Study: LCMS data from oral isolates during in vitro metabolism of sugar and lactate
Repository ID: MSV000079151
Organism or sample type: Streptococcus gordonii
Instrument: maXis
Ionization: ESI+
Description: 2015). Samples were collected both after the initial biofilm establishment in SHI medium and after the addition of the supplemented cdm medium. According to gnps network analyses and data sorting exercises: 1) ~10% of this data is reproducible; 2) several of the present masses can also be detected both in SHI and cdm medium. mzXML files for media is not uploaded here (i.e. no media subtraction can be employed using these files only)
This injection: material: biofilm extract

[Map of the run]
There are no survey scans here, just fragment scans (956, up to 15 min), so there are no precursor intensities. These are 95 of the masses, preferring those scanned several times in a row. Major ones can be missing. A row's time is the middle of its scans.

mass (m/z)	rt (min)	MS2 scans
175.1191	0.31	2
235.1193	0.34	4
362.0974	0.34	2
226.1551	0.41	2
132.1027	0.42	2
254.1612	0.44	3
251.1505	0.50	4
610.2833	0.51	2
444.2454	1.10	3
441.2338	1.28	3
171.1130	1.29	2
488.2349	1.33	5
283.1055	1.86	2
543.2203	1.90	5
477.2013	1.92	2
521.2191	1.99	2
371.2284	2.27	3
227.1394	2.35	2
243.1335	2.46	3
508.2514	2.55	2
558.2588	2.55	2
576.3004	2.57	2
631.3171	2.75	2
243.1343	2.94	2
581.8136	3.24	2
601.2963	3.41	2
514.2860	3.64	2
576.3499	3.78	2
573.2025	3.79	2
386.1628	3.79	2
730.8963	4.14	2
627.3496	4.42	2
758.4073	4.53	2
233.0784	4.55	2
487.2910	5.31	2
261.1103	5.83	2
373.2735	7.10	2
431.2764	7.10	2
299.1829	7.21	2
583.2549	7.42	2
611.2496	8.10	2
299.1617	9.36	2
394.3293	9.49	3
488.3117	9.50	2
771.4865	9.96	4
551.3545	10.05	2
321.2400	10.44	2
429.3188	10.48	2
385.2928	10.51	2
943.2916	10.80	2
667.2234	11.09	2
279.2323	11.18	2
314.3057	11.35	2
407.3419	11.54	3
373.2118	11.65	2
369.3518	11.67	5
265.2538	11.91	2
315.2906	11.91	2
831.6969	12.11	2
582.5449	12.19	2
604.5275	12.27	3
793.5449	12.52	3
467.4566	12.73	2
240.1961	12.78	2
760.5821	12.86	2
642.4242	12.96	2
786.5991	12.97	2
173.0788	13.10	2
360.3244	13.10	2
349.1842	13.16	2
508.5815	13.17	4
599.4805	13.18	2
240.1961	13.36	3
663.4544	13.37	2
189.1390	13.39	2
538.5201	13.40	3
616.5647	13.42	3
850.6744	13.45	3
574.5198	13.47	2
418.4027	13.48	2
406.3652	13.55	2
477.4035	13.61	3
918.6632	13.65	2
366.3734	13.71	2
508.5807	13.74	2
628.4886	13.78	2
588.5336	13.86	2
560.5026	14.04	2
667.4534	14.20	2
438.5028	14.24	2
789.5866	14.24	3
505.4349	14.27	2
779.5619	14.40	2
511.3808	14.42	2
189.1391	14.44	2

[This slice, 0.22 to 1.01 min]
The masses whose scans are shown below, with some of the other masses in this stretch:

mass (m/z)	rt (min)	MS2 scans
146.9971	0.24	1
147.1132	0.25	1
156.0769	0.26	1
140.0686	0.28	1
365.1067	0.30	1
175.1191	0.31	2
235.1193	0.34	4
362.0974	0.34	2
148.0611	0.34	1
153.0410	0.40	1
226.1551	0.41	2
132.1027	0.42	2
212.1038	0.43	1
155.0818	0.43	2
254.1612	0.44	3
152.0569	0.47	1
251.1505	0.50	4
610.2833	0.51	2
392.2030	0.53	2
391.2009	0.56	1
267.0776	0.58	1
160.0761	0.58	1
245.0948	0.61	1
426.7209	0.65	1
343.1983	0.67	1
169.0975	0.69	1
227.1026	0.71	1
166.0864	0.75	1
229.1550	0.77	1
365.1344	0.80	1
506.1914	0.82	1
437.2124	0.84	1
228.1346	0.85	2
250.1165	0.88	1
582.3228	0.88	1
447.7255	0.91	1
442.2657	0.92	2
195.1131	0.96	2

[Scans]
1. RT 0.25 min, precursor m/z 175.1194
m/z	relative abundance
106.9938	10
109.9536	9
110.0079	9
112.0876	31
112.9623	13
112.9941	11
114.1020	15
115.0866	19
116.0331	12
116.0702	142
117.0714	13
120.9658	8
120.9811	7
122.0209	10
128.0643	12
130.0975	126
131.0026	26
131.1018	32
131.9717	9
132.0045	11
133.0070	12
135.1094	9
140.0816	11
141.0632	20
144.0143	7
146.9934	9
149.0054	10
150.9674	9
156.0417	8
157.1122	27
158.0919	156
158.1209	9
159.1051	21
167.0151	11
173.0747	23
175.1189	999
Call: [M+H]+ of C6H14N4O2; best candidate, uncertain: Arginine, NC(N)=NCCCC(N)C(=O)O. Confidence 0.57. Class: Carboxylic acids and derivatives.
Structure candidates for C6H14N4O2 [M+H]+, most likely first:
Arginine, NC(N)=NCCCC(N)C(=O)O, p=0.57
3-amino-5-(diaminomethylideneamino)pentanoic acid, N=C(N)NCCC(N)CC(=O)O, p=0.05
5-(diaminomethylideneamino)-2-hydroxypentanamide, N=C(N)NCCCC(O)C(N)=O (in silico), p=0.03
something else, p=0.35
Peaks:
112.0876 C5H10N3+ (loss of CH5NO2)
114.1020 C5H12N3+ (loss of CH3NO2)
115.0866 C5H11N2O+ (loss of CH4N2O)
116.0702 C5H10NO2+ (loss of CH5N3)
130.0975 C5H12N3O+ (loss of CH3NO)
140.0816 C6H10N3O+ (loss of H2O + NH3)
158.0919 C6H12N3O2+ (loss of NH3)
175.1189 C6H15N4O2+ precursor

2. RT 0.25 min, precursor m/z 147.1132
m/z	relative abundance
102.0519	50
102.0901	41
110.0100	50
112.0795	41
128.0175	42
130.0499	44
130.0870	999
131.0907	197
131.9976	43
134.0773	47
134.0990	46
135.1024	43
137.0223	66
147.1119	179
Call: Composition C6H15N2O2+; not identified further. Confidence 0.99.
Peaks:
102.0901 C5H12NO+ (loss of CH3NO)
130.0870 C6H12NO2+ (loss of NH3)
147.1119 C6H15N2O2+ precursor

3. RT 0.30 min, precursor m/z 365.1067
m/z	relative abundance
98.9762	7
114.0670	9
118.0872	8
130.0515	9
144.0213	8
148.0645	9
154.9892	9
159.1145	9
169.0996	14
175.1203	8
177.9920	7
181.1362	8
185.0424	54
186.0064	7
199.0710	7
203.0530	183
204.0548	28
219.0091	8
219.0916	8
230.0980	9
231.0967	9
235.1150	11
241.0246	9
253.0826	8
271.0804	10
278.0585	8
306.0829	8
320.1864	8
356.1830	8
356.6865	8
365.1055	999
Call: Composition C12H22NaO11+; not identified further. Confidence 0.98.
Peaks:
185.0424 C6H10NaO5+
203.0530 C6H12NaO6+
219.0091 C5H8NaO8+
235.1150 C10H19O6+
365.1055 C12H22NaO11+ precursor

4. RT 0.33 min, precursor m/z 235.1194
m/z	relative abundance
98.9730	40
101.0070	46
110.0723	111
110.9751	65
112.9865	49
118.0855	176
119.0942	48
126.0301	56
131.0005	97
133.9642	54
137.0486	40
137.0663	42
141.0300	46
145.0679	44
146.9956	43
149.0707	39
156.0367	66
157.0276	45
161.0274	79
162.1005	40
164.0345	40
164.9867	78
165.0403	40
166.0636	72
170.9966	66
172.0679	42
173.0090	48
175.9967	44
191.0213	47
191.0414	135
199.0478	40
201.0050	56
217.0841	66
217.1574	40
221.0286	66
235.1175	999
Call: Composition C11H15N4O2+; not identified further. This scan alone may not settle the call.

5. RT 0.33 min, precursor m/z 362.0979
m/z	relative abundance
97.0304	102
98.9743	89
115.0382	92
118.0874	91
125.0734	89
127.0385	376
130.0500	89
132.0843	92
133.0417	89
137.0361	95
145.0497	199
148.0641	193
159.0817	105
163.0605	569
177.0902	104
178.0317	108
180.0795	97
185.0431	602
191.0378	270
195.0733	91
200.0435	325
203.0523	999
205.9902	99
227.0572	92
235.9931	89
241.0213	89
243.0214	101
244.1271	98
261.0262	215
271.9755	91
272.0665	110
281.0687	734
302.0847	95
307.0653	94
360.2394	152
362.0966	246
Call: Neutral losses: C6H10O5 to 200.0435. Low-mass fragments fit 118.0874 C5H12NO2+. No confident formula. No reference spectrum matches.

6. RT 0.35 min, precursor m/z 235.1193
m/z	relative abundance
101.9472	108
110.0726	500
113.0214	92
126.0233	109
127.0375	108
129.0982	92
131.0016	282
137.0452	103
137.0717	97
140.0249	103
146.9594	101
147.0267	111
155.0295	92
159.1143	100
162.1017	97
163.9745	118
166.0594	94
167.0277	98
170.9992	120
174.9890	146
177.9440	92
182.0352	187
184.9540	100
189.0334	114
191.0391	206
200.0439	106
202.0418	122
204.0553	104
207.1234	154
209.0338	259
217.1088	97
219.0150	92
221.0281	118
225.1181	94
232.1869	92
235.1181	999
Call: [M+H]+ of C11H14N4O2; best candidate, uncertain: Cyclo(his-pro), O=C1C(Cc2cnc[nH]2)N=C(O)C2CCCN12.

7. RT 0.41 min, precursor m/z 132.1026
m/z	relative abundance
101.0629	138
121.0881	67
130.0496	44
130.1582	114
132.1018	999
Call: Ion formula probably C6H14NO2+.

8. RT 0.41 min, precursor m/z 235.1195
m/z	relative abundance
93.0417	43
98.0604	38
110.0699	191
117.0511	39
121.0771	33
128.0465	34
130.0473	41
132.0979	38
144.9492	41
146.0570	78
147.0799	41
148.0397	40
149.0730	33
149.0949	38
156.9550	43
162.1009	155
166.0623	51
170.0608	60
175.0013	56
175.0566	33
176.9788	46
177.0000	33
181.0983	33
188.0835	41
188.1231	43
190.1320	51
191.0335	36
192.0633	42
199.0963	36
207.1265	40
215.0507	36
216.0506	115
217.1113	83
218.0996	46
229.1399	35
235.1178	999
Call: [M+H]+ of C11H14N4O2; best candidate, uncertain: Cyclo(his-pro), O=C1C(Cc2cnc[nH]2)N=C(O)C2CCCN12.

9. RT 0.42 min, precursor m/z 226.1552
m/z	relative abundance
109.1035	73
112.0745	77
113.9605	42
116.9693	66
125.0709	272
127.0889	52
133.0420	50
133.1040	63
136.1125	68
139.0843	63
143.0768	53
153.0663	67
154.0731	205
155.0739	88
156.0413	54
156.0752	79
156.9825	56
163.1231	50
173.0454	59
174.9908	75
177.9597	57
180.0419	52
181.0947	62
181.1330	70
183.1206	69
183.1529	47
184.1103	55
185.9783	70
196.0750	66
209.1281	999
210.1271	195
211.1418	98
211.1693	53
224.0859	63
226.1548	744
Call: C11H20N3O2+; most likely C11H19N3O2 as [M+H]+. No structure assigned. Confidence 0.82. Class: Carboxylic acids and derivatives.
Structure candidates for C11H19N3O2 [M+H]+, most likely first:
NCCCCC1NC(=O)C2CCCN2C1=O, p=0.39
something else, p=0.61
Peaks:
112.0745 C6H10NO+
125.0709 C6H9N2O+
136.1125 C9H14N+ (loss of C2H6N2O2)
153.0663 C7H9N2O2+ (loss of C4H11N)
156.0752 C6H10N3O2+ (loss of C5H10)
163.1231 C10H15N2+ (loss of CH5NO2)
181.0947 C9H13N2O2+ (loss of C2H7N)
181.1330 C10H17N2O+ (loss of CH3NO)
209.1281 C11H17N2O2+ (loss of NH3)
226.1548 C11H20N3O2+ precursor

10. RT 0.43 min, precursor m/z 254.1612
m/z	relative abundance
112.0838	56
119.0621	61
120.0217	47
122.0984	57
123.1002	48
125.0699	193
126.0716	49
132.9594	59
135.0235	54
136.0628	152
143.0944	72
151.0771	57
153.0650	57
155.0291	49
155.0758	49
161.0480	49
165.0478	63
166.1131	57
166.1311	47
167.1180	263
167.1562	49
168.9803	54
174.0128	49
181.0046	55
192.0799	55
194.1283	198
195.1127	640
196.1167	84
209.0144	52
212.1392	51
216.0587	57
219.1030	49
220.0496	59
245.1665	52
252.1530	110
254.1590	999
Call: Tentatively Verpacamide A, NC(N)=NCCCC1NC(=O)C2CCCN2C1=O or a related isomer (C11H19N5O2, [M+H]+). This scan alone may not settle the call. Confidence 0.51.
Peaks:
125.0699 C6H9N2O+
153.0650 C7H9N2O2+
167.1180 C9H15N2O+ (loss of C2H5N3O)
194.1283 C10H16N3O+ (loss of CH4N2O)
195.1127 C10H15N2O2+ (loss of CH5N3)
212.1392 C10H18N3O2+ (loss of CH2N2)
254.1590 C11H20N5O2+ precursor

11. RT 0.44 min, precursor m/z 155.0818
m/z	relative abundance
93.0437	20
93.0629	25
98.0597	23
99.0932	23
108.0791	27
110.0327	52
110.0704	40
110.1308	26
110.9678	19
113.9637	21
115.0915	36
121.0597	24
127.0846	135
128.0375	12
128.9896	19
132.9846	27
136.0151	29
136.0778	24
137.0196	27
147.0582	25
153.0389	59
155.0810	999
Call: Ion formula probably C7H11N2O2+.

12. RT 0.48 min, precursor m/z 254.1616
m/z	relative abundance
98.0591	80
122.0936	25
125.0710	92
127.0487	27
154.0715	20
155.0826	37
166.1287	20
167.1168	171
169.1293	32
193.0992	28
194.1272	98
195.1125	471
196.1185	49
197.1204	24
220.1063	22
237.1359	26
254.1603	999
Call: Tentatively Verpacamide A, NC(N)=NCCCC1NC(=O)C2CCCN2C1=O or a related isomer (C11H19N5O2, [M+H]+). Confidence 0.59. Class: Carboxylic acids and derivatives. This scan alone may not settle the call.
Peaks:
98.0591 C5H8NO+
122.0936 C3H12N3O2+
125.0710 C6H9N2O+
154.0715 C5H8N5O+
155.0826 C7H11N2O2+ (loss of C4H9N3)
167.1168 C9H15N2O+ (loss of C2H5N3O)
194.1272 C10H16N3O+ (loss of CH4N2O)
195.1125 C10H15N2O2+ (loss of CH5N3)
237.1359 C11H17N4O2+ (loss of NH3)
254.1603 C11H20N5O2+ precursor

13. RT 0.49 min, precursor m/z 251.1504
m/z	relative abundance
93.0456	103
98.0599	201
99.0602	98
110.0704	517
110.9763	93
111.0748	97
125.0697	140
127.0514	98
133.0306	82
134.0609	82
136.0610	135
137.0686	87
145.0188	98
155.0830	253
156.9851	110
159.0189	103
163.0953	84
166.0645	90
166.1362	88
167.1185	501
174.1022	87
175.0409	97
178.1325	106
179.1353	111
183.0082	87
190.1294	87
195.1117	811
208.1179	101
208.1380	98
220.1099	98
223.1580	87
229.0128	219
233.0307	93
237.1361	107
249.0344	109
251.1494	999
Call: C12H19N4O2+; most likely C12H18N4O2 as [M+H]+. No structure assigned. Confidence 0.76. Class: Carboxylic acids and derivatives. This scan alone may not settle the call.
Structure candidates for C12H18N4O2 [M+H]+, most likely first:
Cyclo(histidyl-leucyl), CC(C)CC1NC(=O)C(Cc2cnc[nH]2)NC1=O, p=0.30
something else, p=0.70
Peaks:
93.0456 C5H5N2+
98.0599 C5H8NO+
110.0704 C5H8N3+
125.0697 C6H9N2O+
127.0514 C5H7N2O2+
134.0609 C8H8NO+
155.0830 C7H11N2O2+ (loss of C5H8N2)
167.1185 C9H15N2O+ (loss of C3H4N2O)
174.1022 C10H12N3+ (loss of C2H7NO2)
178.1325 C10H16N3+ (loss of C2H3NO2)
195.1117 C10H15N2O2+ (loss of C2H4N2)
220.1099 C11H14N3O2+ (loss of CH5N)
237.1361 C11H17N4O2+ (loss of CH2)
251.1494 C12H19N4O2+ precursor

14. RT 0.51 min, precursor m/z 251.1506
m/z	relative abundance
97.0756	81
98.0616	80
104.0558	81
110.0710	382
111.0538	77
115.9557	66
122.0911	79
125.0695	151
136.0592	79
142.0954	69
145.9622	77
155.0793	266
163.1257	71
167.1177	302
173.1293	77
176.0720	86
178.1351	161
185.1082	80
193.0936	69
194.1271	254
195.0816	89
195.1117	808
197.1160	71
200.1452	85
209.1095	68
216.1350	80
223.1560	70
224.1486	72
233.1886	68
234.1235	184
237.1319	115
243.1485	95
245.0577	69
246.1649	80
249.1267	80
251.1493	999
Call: Composition C12H19N4O2+; not identified further. Confidence 0.94. Class: Carboxylic acids and derivatives. This scan alone may not settle the call.
Peaks:
97.0756 C5H9N2+
98.0616 C5H8NO+
110.0710 C5H8N3+
111.0538 C5H7N2O+
122.0911 C3H12N3O2+
125.0695 C6H9N2O+
142.0954 C6H12N3O+
155.0793 C7H11N2O2+ (loss of C5H8N2)
167.1177 C9H15N2O+ (loss of C3H4N2O)
173.1293 C8H17N2O2+ (loss of C4H2N2)
176.0720 C10H10NO2+ (loss of C2H9N3)
194.1271 C10H16N3O+ (loss of C2H3NO)
195.1117 C10H15N2O2+ (loss of C2H4N2)
223.1560 C11H19N4O+ (loss of CO)
234.1235 C12H16N3O2+ (loss of NH3)
237.1319 C11H17N4O2+ (loss of CH2)
251.1493 C12H19N4O2+ precursor

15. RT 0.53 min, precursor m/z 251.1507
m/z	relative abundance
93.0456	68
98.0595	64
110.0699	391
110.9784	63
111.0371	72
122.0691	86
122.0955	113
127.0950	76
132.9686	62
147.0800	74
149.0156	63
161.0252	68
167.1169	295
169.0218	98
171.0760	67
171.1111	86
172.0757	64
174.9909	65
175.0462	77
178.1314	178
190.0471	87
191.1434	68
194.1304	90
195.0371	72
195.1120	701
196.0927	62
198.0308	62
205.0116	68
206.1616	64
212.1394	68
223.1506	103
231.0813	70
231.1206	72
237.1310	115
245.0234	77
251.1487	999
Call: C12H19N4O2+; most likely C12H18N4O2 as [M+H]+. No structure assigned. Confidence 0.80. Class: Carboxylic acids and derivatives. This scan alone may not settle the call.
Structure candidates for C12H18N4O2 [M+H]+, most likely first:
Cyclo(histidyl-leucyl), CC(C)CC1NC(=O)C(Cc2cnc[nH]2)NC1=O, p=0.30
something else, p=0.70
Peaks:
93.0456 C5H5N2+
98.0595 C5H8NO+
110.0699 C5H8N3+
122.0691 C6H8N3+
122.0955 C8H12N+
147.0800 C10H11O+
167.1169 C9H15N2O+ (loss of C3H4N2O)
171.1111 C8H15N2O2+ (loss of C4H4N2)
172.0757 C11H10NO+
178.1314 C10H16N3+ (loss of C2H3NO2)
195.1120 C10H15N2O2+ (loss of C2H4N2)
212.1394 C10H18N3O2+ (loss of C2HN)
251.1487 C12H19N4O2+ precursor

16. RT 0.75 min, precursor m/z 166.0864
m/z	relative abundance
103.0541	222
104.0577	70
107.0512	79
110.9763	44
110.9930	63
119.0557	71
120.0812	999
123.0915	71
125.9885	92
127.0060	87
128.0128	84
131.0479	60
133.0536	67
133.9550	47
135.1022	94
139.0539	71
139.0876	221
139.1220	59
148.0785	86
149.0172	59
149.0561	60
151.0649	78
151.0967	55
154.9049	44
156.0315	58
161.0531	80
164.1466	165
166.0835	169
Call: C9H12NO2+; most likely C9H11NO2 as [M+H]+. No structure assigned. Confidence 0.90.
Structure candidates, most likely first:
Phenylalanine, NC(Cc1ccccc1)C(=O)O as [M+H]+, p=0.07
Cinnamic acid, O=C(O)C=Cc1ccccc1 as [M+NH4]+, p=0.03
something else, p=0.90
Peaks:
103.0541 C8H7+ (loss of CH5NO2)
120.0812 C8H10N+ (loss of CH2O2)
131.0479 C9H7O+ (loss of H2O + NH3)

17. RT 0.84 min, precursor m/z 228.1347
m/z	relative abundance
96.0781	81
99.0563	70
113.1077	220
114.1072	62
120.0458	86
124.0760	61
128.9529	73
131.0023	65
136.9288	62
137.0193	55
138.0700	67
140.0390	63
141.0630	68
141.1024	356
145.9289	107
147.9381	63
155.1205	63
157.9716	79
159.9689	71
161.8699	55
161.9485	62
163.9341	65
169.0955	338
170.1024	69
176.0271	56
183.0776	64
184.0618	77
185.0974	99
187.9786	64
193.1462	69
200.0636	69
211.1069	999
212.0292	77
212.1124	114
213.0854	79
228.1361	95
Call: Ion formula probably C10H18N3O3+. Confidence 0.58.
Structure candidates for C10H17N3O3 [M+H]+, most likely first:
CC(C)CC1NC(=O)C(CC(N)=O)NC1=O, p=0.14
Cordycedipeptide A, CCC(C)C1NC(=O)C(CC(N)=O)NC1=O, p=0.08
something else, p=0.78
Peaks:
99.0563 C4H7N2O+
113.1077 C6H13N2+
120.0458 C7H6NO+
124.0760 C7H10NO+
141.1024 C7H13N2O+ (loss of C3H5NO2)
169.0955 C8H13N2O2+ (loss of C2H5NO)
183.0776 C8H11N2O3+ (loss of C2H7N)
211.1069 C10H15N2O3+ (loss of NH3)
228.1361 C10H18N3O3+ precursor

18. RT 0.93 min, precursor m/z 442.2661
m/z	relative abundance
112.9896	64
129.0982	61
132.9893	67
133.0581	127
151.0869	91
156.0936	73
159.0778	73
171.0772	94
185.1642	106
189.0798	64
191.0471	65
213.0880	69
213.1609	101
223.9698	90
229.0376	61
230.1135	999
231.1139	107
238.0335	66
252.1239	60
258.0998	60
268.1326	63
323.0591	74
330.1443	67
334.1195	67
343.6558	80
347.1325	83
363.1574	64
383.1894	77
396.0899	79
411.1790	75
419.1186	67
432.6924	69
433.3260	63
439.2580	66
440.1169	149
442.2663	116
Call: C20H36N5O6+; most likely C20H35N5O6 as [M+H]+. No structure assigned. This scan alone may not settle the call. Confidence 0.81.
Structure candidates for C20H35N5O6 [M+H]+, most likely first:
CCC(C)C(N)C(=O)NC(C(=O)N1CCCC1C(=O)NC(CC(N)=O)C(=O)O)C(C)C (in silico), p=0.08
CC(C)CC(N)C(=O)NC(C(=O)N1CCCC1C(=O)NC(CC(N)=O)C(=O)O)C(C)C (in silico), p=0.06
something else, p=0.86
Peaks:
132.9893 C2HN2O5+
151.0869 C8H11N2O+
159.0778 C6H11N2O3+
171.0772 C7H11N2O3+
185.1642 C10H21N2O+
230.1135 C9H16N3O4+
252.1239 C13H18NO4+
268.1326 C17H18NO2+
383.1894 C17H27N4O6+ (loss of C3H9N)
442.2663 C20H36N5O6+ precursor

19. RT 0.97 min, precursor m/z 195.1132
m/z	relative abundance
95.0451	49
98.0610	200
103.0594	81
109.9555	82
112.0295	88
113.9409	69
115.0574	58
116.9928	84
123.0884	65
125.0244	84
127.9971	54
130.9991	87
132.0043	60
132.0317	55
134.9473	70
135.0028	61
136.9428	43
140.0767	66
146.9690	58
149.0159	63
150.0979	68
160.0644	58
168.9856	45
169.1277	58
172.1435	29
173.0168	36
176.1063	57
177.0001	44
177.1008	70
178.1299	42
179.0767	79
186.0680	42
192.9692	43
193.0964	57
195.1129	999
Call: Ion formula probably C10H15N2O2+. This scan alone may not settle the call.

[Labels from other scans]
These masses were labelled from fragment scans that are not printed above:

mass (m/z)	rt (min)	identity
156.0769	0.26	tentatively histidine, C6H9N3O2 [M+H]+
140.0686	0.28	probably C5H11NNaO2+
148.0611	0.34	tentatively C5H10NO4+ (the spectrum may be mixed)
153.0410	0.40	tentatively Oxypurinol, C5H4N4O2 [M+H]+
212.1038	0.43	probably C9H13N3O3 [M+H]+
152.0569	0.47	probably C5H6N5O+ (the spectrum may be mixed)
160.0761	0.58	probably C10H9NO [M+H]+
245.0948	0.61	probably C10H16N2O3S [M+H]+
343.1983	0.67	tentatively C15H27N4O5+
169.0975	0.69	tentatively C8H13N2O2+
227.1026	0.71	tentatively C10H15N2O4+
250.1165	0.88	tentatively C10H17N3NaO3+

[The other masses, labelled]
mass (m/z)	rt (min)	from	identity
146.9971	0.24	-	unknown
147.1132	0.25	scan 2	C6H15N2O2+
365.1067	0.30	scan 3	C12H22NaO11+
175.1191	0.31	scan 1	tentatively Arginine, C6H14N4O2 [M+H]+
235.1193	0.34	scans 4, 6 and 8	tentatively Cyclo(his-pro), C11H14N4O2 [M+H]+
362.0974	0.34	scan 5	unknown
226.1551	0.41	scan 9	probably C11H19N3O2 [M+H]+
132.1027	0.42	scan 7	tentatively C6H14NO2+
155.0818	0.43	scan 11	tentatively C7H11N2O2+
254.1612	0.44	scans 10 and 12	tentatively Verpacamide A or an isomer, C11H19N5O2 [M+H]+
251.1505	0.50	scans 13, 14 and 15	probably C12H18N4O2 [M+H]+
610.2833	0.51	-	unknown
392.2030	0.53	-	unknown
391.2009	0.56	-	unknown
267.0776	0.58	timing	probably [M+Na]+ of the molecule that gives 245.0948 (C10H16N2O3S)
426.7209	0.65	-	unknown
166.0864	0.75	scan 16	probably C9H11NO2 [M+H]+
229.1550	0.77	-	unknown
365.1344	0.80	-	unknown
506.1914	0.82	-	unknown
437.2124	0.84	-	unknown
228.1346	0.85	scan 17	tentatively C10H18N3O3+
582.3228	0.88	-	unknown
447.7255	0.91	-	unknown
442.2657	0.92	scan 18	probably C20H35N5O6 [M+H]+
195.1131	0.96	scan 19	tentatively C10H15N2O2+

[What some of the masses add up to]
- At 0.61 min, 2 masses probably come from one molecule, C10H16N2O3S: 245.0948 [M+H]+ and 267.0776 [M+Na]+.